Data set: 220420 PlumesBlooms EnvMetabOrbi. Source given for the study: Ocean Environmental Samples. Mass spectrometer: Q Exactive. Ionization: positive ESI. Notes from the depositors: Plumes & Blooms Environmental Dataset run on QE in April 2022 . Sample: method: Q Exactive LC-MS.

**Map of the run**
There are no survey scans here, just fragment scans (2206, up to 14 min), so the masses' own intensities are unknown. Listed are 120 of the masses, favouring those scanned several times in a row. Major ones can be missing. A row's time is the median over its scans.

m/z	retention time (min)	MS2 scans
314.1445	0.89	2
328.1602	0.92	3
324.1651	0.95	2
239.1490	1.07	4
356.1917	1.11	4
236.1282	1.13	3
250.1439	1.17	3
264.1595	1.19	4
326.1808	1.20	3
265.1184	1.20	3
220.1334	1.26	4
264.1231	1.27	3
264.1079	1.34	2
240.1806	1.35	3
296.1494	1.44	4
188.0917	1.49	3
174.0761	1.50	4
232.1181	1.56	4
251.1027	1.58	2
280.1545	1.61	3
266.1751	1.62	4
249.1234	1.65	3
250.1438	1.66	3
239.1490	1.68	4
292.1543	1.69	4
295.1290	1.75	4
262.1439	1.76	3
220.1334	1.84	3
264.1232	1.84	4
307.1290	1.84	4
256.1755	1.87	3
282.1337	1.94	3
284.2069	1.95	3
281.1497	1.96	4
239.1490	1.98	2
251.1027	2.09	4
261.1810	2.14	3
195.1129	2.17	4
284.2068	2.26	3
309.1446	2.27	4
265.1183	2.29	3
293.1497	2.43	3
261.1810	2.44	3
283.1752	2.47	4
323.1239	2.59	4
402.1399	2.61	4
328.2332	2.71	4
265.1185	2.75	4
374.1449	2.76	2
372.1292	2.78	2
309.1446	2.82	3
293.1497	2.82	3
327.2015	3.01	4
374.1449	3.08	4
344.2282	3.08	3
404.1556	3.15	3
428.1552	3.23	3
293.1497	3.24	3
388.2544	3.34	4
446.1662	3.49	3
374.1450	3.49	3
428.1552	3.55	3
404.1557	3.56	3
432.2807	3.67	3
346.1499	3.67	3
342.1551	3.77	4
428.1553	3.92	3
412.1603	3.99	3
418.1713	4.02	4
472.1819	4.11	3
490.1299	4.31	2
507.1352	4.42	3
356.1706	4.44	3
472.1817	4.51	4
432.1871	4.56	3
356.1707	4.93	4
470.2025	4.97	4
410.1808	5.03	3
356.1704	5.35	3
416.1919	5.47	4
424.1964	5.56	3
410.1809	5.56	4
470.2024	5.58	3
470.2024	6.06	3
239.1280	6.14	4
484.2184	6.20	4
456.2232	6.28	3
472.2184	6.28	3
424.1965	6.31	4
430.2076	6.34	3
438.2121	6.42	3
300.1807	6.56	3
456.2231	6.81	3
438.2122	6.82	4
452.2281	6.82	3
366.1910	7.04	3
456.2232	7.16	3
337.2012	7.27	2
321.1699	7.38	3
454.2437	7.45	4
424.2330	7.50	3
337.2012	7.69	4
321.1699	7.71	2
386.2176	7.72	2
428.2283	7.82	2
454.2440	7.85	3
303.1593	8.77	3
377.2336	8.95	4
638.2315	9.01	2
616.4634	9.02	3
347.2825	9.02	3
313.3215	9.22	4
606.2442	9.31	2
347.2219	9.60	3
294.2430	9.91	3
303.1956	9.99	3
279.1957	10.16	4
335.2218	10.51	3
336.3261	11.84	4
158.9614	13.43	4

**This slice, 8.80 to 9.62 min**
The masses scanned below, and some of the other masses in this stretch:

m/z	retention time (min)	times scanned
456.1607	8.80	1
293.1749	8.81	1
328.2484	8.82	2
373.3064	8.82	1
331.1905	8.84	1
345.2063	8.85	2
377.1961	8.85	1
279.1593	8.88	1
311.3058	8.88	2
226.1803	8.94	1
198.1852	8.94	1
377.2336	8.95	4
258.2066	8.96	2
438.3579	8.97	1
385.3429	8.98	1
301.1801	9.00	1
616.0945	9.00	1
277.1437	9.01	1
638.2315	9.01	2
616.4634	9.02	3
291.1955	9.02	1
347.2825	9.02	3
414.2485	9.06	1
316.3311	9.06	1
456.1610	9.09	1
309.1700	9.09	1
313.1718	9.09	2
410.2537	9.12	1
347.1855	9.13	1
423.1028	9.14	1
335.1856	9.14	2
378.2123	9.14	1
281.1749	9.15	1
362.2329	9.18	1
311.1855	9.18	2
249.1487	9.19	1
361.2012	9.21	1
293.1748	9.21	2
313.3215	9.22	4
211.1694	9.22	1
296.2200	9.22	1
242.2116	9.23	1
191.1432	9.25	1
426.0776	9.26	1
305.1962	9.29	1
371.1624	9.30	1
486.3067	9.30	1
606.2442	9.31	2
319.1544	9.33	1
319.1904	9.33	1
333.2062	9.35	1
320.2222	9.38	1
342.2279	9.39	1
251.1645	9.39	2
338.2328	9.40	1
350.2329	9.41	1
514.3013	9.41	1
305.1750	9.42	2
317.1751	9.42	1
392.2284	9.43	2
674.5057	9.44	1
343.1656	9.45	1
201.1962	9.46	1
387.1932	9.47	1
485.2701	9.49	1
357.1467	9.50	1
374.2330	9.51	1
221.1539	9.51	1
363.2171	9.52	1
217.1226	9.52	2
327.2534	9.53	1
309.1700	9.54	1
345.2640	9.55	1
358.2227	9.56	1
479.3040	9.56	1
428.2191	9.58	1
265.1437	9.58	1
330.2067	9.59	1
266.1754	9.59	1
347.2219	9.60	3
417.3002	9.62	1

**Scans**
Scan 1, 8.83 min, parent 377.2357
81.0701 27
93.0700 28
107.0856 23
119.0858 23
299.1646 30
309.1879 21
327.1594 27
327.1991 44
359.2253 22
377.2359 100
Losses from the precursor: H2O to 359.2253. By mass alone: 119.0858 C9H11+, 107.0856 C8H11+, 93.0700 C7H9+, 81.0701 C6H9+. No formula scored well. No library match.

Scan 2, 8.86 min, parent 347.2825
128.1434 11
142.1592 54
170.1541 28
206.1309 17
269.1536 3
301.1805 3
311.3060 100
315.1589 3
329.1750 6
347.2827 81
Losses from the precursor: HCl to 311.3060. By mass alone: 170.1541 C10H20NO+, 142.1592 C9H20N+, 128.1434 C8H18N+. No formula scored well. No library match.

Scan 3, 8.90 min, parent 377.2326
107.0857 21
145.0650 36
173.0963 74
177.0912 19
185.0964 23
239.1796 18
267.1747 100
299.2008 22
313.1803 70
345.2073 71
Ion C22H33O5+, likely [M+H]+ of C22H32O5; structure open. Confidence 0.99.
Annotated peaks:
- 345.2073 C21H29O4+
- 313.1803 C20H25O3+
- 299.2008 C20H27O2+
- 267.1747 C19H23O+
- 239.1796 C18H23+
- 185.0964 C13H13O+
- 177.0912 C11H13O2+
- 173.0963 C12H13O+
- 145.0650 C10H9O+
- 107.0857 C8H11+

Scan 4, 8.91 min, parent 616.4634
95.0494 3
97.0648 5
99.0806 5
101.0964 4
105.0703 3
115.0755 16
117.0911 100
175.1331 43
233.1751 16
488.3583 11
[M+NH4]+ of C30H62O11: PPG (10), CC(O)COC(C)COC(C)COC(C)COC(C)COC(C)COC(C)COC(C)COC(C)COC(C)CO, or an isomer much like it. Confidence 0.91.
Annotated peaks:
- 233.1751 C12H25O4+
- 175.1331 C9H19O3+
- 117.0911 C6H13O2+
- 115.0755 C6H11O2+
- 99.0806 C6H11O+
- 97.0648 C6H9O+
Ranked candidates for C30H62O11 [M+NH4]+:
- PPG (10), CC(O)COC(C)COC(C)COC(C)COC(C)COC(C)COC(C)COC(C)COC(C)COC(C)CO: 46%
- CC(O)COC(C)COC(C)COC(C)COC(C)COCC(C)OCC(C)OCC(C)OCC(C)OCC(C)O: 10%
- not listed: 44%

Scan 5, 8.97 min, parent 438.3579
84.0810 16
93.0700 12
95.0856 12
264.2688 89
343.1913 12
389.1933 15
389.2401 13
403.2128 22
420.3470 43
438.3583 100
Ion formula C26H48NO4+; adduct and structure open. Confidence 0.97.
Annotated peaks:
- 438.3583 C26H48NO4+ (precursor)
- 420.3470 C26H46NO3+
- 264.2688 C18H34N+
- 95.0856 C7H11+
- 93.0700 C7H9+
- 84.0810 C5H10N+

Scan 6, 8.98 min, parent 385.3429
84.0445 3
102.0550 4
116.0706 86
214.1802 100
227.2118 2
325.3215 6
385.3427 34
Ion C22H45N2O3+, likely [M+H]+ of C22H44N2O3; structure open. Confidence 0.99.
Annotated peaks:
- 385.3427 C22H45N2O3+ (precursor)
- 325.3215 C20H41N2O+
- 214.1802 C12H24NO2+
- 116.0706 C5H10NO2+
- 102.0550 C4H8NO2+

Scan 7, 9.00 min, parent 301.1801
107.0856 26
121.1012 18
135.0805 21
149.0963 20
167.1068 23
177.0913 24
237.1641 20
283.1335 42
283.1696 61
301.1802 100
Ion formula C19H25O3+; adduct and structure open. Confidence 1.00.
Annotated peaks:
- 301.1802 C19H25O3+ (precursor)
- 283.1696 C19H23O2+
- 237.1641 C18H21+
- 177.0913 C11H13O2+
- 167.1068 C10H15O2+
- 149.0963 C10H13O+
- 135.0805 C9H11O+
- 121.1012 C9H13+
- 107.0856 C8H11+

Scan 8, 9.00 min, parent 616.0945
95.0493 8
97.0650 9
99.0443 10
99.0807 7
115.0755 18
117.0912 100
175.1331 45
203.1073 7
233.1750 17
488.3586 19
By mass alone: 117.0912 C6H13O2+, 115.0755 C6H11O2+, 99.0807 C6H11O+, 99.0443 C5H7O2+, 97.0650 C6H9O+, 95.0493 C6H7O+. No formula scored well. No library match.

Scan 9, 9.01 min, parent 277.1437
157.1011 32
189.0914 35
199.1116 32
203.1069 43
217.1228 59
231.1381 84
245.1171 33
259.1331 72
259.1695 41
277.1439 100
Ion formula C16H21O4+; adduct and structure open. Confidence 1.00.
Annotated peaks:
- 277.1439 C16H21O4+ (precursor)
- 259.1331 C16H19O3+
- 245.1171 C15H17O3+
- 231.1381 C15H19O2+
- 217.1228 C14H17O2+
- 203.1069 C13H15O2+
- 199.1116 C14H15O+
- 189.0914 C12H13O2+
- 157.1011 C12H13+

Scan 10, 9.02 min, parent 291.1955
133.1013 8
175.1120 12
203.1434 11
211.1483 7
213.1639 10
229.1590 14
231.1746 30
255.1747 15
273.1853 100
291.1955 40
Ion C18H27O3+, likely [M+H]+ of C18H26O3; structure open. Confidence 0.97.
Annotated peaks:
- 291.1955 C18H27O3+ (precursor)
- 273.1853 C18H25O2+
- 255.1747 C18H23O+
- 231.1746 C16H23O+
- 229.1590 C16H21O+
- 213.1639 C16H21+
- 211.1483 C16H19+
- 203.1434 C14H19O+
- 175.1120 C12H15O+
- 133.1013 C10H13+

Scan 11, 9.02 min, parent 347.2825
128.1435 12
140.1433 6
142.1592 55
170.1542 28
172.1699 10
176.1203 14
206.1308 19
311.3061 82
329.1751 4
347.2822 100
Losses from the precursor: HCl to 311.3061. By mass alone: 172.1699 C10H22NO+, 170.1542 C10H20NO+, 142.1592 C9H20N+, 140.1433 C9H18N+, 128.1435 C8H18N+. No formula scored well. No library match.

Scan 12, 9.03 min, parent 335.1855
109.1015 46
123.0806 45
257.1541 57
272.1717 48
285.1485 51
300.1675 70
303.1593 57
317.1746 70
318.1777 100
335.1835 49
Ion formula C19H27O5+; adduct and structure open. Confidence 1.00.
Annotated peaks:
- 335.1835 C19H27O5+ (precursor)
- 317.1746 C19H25O4+
- 303.1593 C18H23O4+
- 285.1485 C18H21O3+
- 257.1541 C17H21O2+
- 123.0806 C8H11O+
- 109.1015 C8H13+

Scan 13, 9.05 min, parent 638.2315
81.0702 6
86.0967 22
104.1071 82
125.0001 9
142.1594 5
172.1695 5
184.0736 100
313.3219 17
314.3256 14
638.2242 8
By mass alone: 172.1695 C10H22NO+, 142.1594 C9H20N+, 104.1071 C5H14NO+, 86.0967 C5H12N+, 81.0702 C6H9+. No formula scored well. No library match.

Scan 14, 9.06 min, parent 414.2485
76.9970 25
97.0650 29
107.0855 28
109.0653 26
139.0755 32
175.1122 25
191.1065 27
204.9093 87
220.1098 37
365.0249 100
Tentative composition C21H36NO7+. Another ion of the same compound would help confirm this. Confidence 0.87.
Annotated peaks:
- 220.1098 C13H16O3+•
- 191.1065 C12H15O2+
- 175.1122 C12H15O+
- 139.0755 C8H11O2+
- 109.0653 C7H9O+
- 107.0855 C8H11+
- 97.0650 C6H9O+

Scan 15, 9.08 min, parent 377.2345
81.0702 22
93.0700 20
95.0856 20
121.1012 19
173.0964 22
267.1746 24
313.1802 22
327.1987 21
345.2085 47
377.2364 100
Losses from the precursor: CH4O to 345.2085. By mass alone: 121.1012 C9H13+, 95.0856 C7H11+, 93.0700 C7H9+, 81.0702 C6H9+. No formula scored well. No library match.

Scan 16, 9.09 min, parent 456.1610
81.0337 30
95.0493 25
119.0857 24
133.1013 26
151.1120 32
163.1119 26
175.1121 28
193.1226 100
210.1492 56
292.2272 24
Candidate ion formulas, none certain: C19H26N3O10+, score 0.58; C28H23FNO4+, score 0.18. Top candidate: [M+H]+ of C19H25N3O10. If C19H26N3O10+: assigned ions: 210.1492 C12H20NO2+, 193.1226 C12H17O2+, 175.1121 C12H15O+, 163.1119 C11H15O+, 151.1120 C10H15O+, 133.1013 C10H13+, 119.0857 C9H11+, 95.0493 C6H7O+, 81.0337 C5H5O+. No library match.

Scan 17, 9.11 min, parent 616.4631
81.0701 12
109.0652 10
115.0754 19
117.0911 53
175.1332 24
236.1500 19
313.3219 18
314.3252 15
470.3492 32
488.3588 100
Tentative composition C30H66NO11+.

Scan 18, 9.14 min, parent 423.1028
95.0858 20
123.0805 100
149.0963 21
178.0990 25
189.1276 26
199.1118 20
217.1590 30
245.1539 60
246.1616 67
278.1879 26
By mass alone: 149.0963 C10H13O+, 123.0805 C8H11O+, 95.0858 C7H11+. No formula scored well. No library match.

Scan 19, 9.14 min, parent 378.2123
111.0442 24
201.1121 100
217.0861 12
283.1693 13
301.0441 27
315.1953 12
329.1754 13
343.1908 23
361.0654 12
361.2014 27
Ion C17H32NO8+, likely [M+NH4]+ of C17H28O8; structure open. Much of the strong signal is not assigned to this ion.

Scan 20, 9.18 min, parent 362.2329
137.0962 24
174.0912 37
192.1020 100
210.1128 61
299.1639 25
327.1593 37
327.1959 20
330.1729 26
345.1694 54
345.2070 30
Losses from the precursor: NH3 to 345.2070, H2O + NH3 to 327.1959. By mass alone: 174.0912 C11H12NO+, 137.0962 C9H13O+. No formula scored well. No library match.

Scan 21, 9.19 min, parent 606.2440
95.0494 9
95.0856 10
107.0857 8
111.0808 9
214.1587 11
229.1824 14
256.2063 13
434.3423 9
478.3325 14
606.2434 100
By mass alone: 111.0808 C7H11O+, 107.0857 C8H11+, 95.0856 C7H11+, 95.0494 C6H7O+. No formula scored well. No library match.

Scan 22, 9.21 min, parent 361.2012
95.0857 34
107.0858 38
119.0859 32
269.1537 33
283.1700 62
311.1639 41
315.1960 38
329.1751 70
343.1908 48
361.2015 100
Ion formula C21H29O5+; adduct and structure open. A better scan would help confirm this. Confidence 0.98.
Annotated peaks:
- 361.2015 C21H29O5+ (precursor)
- 343.1908 C21H27O4+
- 329.1751 C20H25O4+
- 315.1960 C20H27O3+
- 311.1639 C20H23O3+
- 283.1700 C19H23O2+
- 269.1537 C18H21O2+
- 119.0859 C9H11+
- 107.0858 C8H11+
- 95.0857 C7H11+

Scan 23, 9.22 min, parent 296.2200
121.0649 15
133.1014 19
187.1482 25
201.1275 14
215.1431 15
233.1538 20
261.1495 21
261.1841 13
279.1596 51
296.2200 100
Losses from the precursor: H2O + NH3 to 261.1841. No formula scored well. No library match.

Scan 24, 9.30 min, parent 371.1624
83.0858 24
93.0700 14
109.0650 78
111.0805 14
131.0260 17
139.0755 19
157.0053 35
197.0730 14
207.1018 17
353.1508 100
Losses from the precursor: H2O to 353.1508. By mass alone: 139.0755 C8H11O2+, 111.0805 C7H11O+, 109.0650 C7H9O+, 93.0700 C7H9+, 83.0858 C6H11+. Candidate ion formulas, none certain: C18H28O6P+, score 0.48. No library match.

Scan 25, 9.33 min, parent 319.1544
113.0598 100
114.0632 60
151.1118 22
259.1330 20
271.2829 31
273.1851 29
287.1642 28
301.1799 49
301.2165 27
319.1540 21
Tentative composition C18H23O5+. Confidence 0.77.
Annotated peaks:
- 319.1540 C18H23O5+ (precursor)
- 259.1330 C16H19O3+
- 151.1118 C10H15O+
- 113.0598 C6H9O2+

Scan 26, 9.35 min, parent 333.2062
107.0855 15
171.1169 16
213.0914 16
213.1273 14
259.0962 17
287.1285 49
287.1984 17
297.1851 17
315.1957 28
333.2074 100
Ion formula C20H29O4+; adduct and structure open. Confidence 1.00.
Annotated peaks:
- 333.2074 C20H29O4+ (precursor)
- 315.1957 C20H27O3+
- 297.1851 C20H25O2+
- 213.1273 C15H17O+
- 171.1169 C13H15+
- 107.0855 C8H11+

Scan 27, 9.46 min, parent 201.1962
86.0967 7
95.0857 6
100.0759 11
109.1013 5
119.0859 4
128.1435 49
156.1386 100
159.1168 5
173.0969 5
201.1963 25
Ion C11H25N2O+, likely [M+H]+ of C11H24N2O; structure open. Confidence 0.83.
Annotated peaks:
- 201.1963 C11H25N2O+ (precursor)
- 156.1386 C9H18NO+
- 128.1435 C8H18N+
- 109.1013 C8H13+
- 100.0759 C5H10NO+
- 95.0857 C7H11+
- 86.0967 C5H12N+

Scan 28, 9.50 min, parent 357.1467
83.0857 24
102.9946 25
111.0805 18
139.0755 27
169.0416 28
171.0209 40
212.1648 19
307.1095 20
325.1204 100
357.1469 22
Losses from the precursor: CH4O to 325.1204. Candidate ion formulas, none certain: C17H26O6P+, score 0.53. Top candidate: [M+H]+ of C17H25O6P. If C17H26O6P+: fragments: 325.1204 C16H22O5P+, 307.1095 C16H20O4P+, 171.0209 C7H8O3P+, 139.0755 C8H11O2+, 111.0805 C7H11O+, 83.0857 C6H11+. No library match.

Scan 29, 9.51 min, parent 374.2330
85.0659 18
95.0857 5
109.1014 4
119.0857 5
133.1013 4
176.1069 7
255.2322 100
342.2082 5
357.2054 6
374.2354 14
Tentative composition C22H32NO4+.

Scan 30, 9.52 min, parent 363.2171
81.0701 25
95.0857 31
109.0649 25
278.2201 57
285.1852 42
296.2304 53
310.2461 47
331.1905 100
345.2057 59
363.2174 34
Ion C21H31O5+, likely [M+H]+ of C21H30O5; structure open. Confidence 0.86.
Annotated peaks:
- 363.2174 C21H31O5+ (precursor)
- 345.2057 C21H29O4+
- 331.1905 C20H27O4+
- 285.1852 C19H25O2+
- 109.0649 C7H9O+
- 95.0857 C7H11+
- 81.0701 C6H9+

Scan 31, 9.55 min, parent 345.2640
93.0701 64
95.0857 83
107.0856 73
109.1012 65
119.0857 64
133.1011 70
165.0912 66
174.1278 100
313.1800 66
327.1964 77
Ion formula C19H37O5+; adduct and structure open. A better scan would help confirm this. Confidence 0.96.
Annotated peaks:
- 165.0912 C10H13O2+
- 133.1011 C10H13+
- 119.0857 C9H11+
- 109.1012 C8H13+
- 107.0856 C8H11+
- 95.0857 C7H11+
- 93.0701 C7H9+

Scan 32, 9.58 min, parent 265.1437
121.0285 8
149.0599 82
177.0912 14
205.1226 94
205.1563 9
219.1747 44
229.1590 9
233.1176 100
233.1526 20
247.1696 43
Tentatively methyl 6-(4-ethoxyphenyl)-6-oxohexanoate, CCOc1ccc(C(=O)CCCCC(=O)OC)cc1 or a related isomer (C15H20O4, [M+H]+). Confidence 0.51. Class: Organooxygen compounds.
Annotated peaks:
- 233.1176 C14H17O3+
- 205.1226 C13H17O2+
- 177.0912 C11H13O2+
- 149.0599 C9H9O2+
- 121.0285 C7H5O2+
Ranked candidates for C15H20O4 [M+H]+:
- methyl 6-(4-ethoxyphenyl)-6-oxohexanoate, CCOc1ccc(C(=O)CCCCC(=O)OC)cc1: 44%
- not listed: 56%

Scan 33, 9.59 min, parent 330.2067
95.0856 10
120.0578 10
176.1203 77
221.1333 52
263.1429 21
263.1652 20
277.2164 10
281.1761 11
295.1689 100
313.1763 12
Tentative composition C20H28NO3+. Confidence 0.87.
Annotated peaks:
- 295.1689 C20H23O2+
- 263.1652 C16H23O3+
- 263.1429 C19H19O+
- 221.1333 C17H17+
- 176.1203 C12H16O+•
- 120.0578 C8H8O+•
- 95.0856 C7H11+

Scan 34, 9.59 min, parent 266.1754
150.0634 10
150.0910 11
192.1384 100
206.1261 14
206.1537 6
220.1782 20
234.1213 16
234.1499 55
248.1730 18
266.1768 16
Ion C15H24NO3+, likely [M+H]+ of C15H23NO3; structure open. Confidence 0.85.
Annotated peaks:
- 266.1768 C15H24NO3+ (precursor)
- 234.1499 C14H20NO2+
- 206.1537 C13H20NO+
- 192.1384 C12H18NO+
- 150.0910 C9H12NO+

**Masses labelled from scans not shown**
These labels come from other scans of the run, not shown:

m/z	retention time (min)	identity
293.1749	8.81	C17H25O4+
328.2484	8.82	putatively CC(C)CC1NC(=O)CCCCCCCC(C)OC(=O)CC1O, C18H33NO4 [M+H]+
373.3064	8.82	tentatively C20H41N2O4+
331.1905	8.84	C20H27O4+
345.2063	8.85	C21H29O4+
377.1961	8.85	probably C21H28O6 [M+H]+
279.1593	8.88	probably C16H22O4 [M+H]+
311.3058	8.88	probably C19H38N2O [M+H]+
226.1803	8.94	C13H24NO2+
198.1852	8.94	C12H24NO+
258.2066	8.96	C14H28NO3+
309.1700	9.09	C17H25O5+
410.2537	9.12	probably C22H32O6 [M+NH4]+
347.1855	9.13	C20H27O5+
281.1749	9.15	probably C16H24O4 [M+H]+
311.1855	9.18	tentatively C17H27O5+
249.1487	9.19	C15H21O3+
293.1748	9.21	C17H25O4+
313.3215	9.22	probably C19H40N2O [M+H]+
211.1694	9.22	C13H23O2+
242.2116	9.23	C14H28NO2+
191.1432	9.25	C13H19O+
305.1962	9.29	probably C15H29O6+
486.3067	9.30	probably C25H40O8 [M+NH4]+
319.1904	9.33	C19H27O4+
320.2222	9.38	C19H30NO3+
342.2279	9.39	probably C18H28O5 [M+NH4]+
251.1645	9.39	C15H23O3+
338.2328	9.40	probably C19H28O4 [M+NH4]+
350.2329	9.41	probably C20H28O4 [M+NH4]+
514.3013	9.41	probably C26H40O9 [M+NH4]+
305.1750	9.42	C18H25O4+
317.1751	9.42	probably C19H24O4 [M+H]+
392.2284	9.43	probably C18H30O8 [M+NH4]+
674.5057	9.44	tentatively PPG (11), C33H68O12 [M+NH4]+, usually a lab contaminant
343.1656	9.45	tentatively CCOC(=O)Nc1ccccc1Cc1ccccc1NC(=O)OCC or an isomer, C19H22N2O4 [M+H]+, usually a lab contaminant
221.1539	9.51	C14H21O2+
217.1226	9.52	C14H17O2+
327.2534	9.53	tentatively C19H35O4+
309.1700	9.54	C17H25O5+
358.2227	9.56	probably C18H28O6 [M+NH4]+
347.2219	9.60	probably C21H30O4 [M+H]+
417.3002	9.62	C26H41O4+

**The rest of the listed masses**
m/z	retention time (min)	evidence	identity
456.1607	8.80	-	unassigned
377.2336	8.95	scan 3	probably C22H32O5 [M+H]+
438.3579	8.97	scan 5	C26H48NO4+
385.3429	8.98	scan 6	probably C22H44N2O3 [M+H]+
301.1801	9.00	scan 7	C19H25O3+
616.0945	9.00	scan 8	unassigned
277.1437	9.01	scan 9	C16H21O4+
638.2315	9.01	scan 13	unassigned
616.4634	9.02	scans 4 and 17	PPG (10) or an isomer, C30H62O11 [M+NH4]+, usually a lab contaminant
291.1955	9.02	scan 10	probably C18H26O3 [M+H]+
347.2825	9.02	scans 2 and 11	unassigned
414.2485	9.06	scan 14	tentatively C21H36NO7+
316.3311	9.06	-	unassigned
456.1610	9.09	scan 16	unassigned
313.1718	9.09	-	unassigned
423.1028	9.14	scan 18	unassigned
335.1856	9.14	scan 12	C19H27O5+
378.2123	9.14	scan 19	probably C17H28O8 [M+NH4]+ (the spectrum may be mixed)
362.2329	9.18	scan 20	unassigned
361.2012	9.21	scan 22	probably C21H29O5+
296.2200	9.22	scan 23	unassigned
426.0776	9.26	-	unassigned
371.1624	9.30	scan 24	unassigned
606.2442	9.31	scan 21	unassigned
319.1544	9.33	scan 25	tentatively C18H23O5+
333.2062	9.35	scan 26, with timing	probably [M+H]+ of the molecule that gives 350.2329 (C20H28O4)
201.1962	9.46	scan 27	probably C11H24N2O [M+H]+
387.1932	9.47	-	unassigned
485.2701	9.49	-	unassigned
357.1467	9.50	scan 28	unassigned
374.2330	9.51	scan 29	tentatively C22H32NO4+
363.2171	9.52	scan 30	probably C21H30O5 [M+H]+
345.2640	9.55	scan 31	probably C19H37O5+
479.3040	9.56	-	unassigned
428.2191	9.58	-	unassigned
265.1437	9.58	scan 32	tentatively methyl 6-(4-ethoxyphenyl)-6-oxohexanoate or an isomer, C15H20O4 [M+H]+
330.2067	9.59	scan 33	tentatively C20H28NO3+
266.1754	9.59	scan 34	probably C15H23NO3 [M+H]+

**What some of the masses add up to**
- At 9.41 min, 2 masses probably come from one molecule, C20H28O4: 350.2329 [M+NH4]+ and 333.2062 [M+H]+.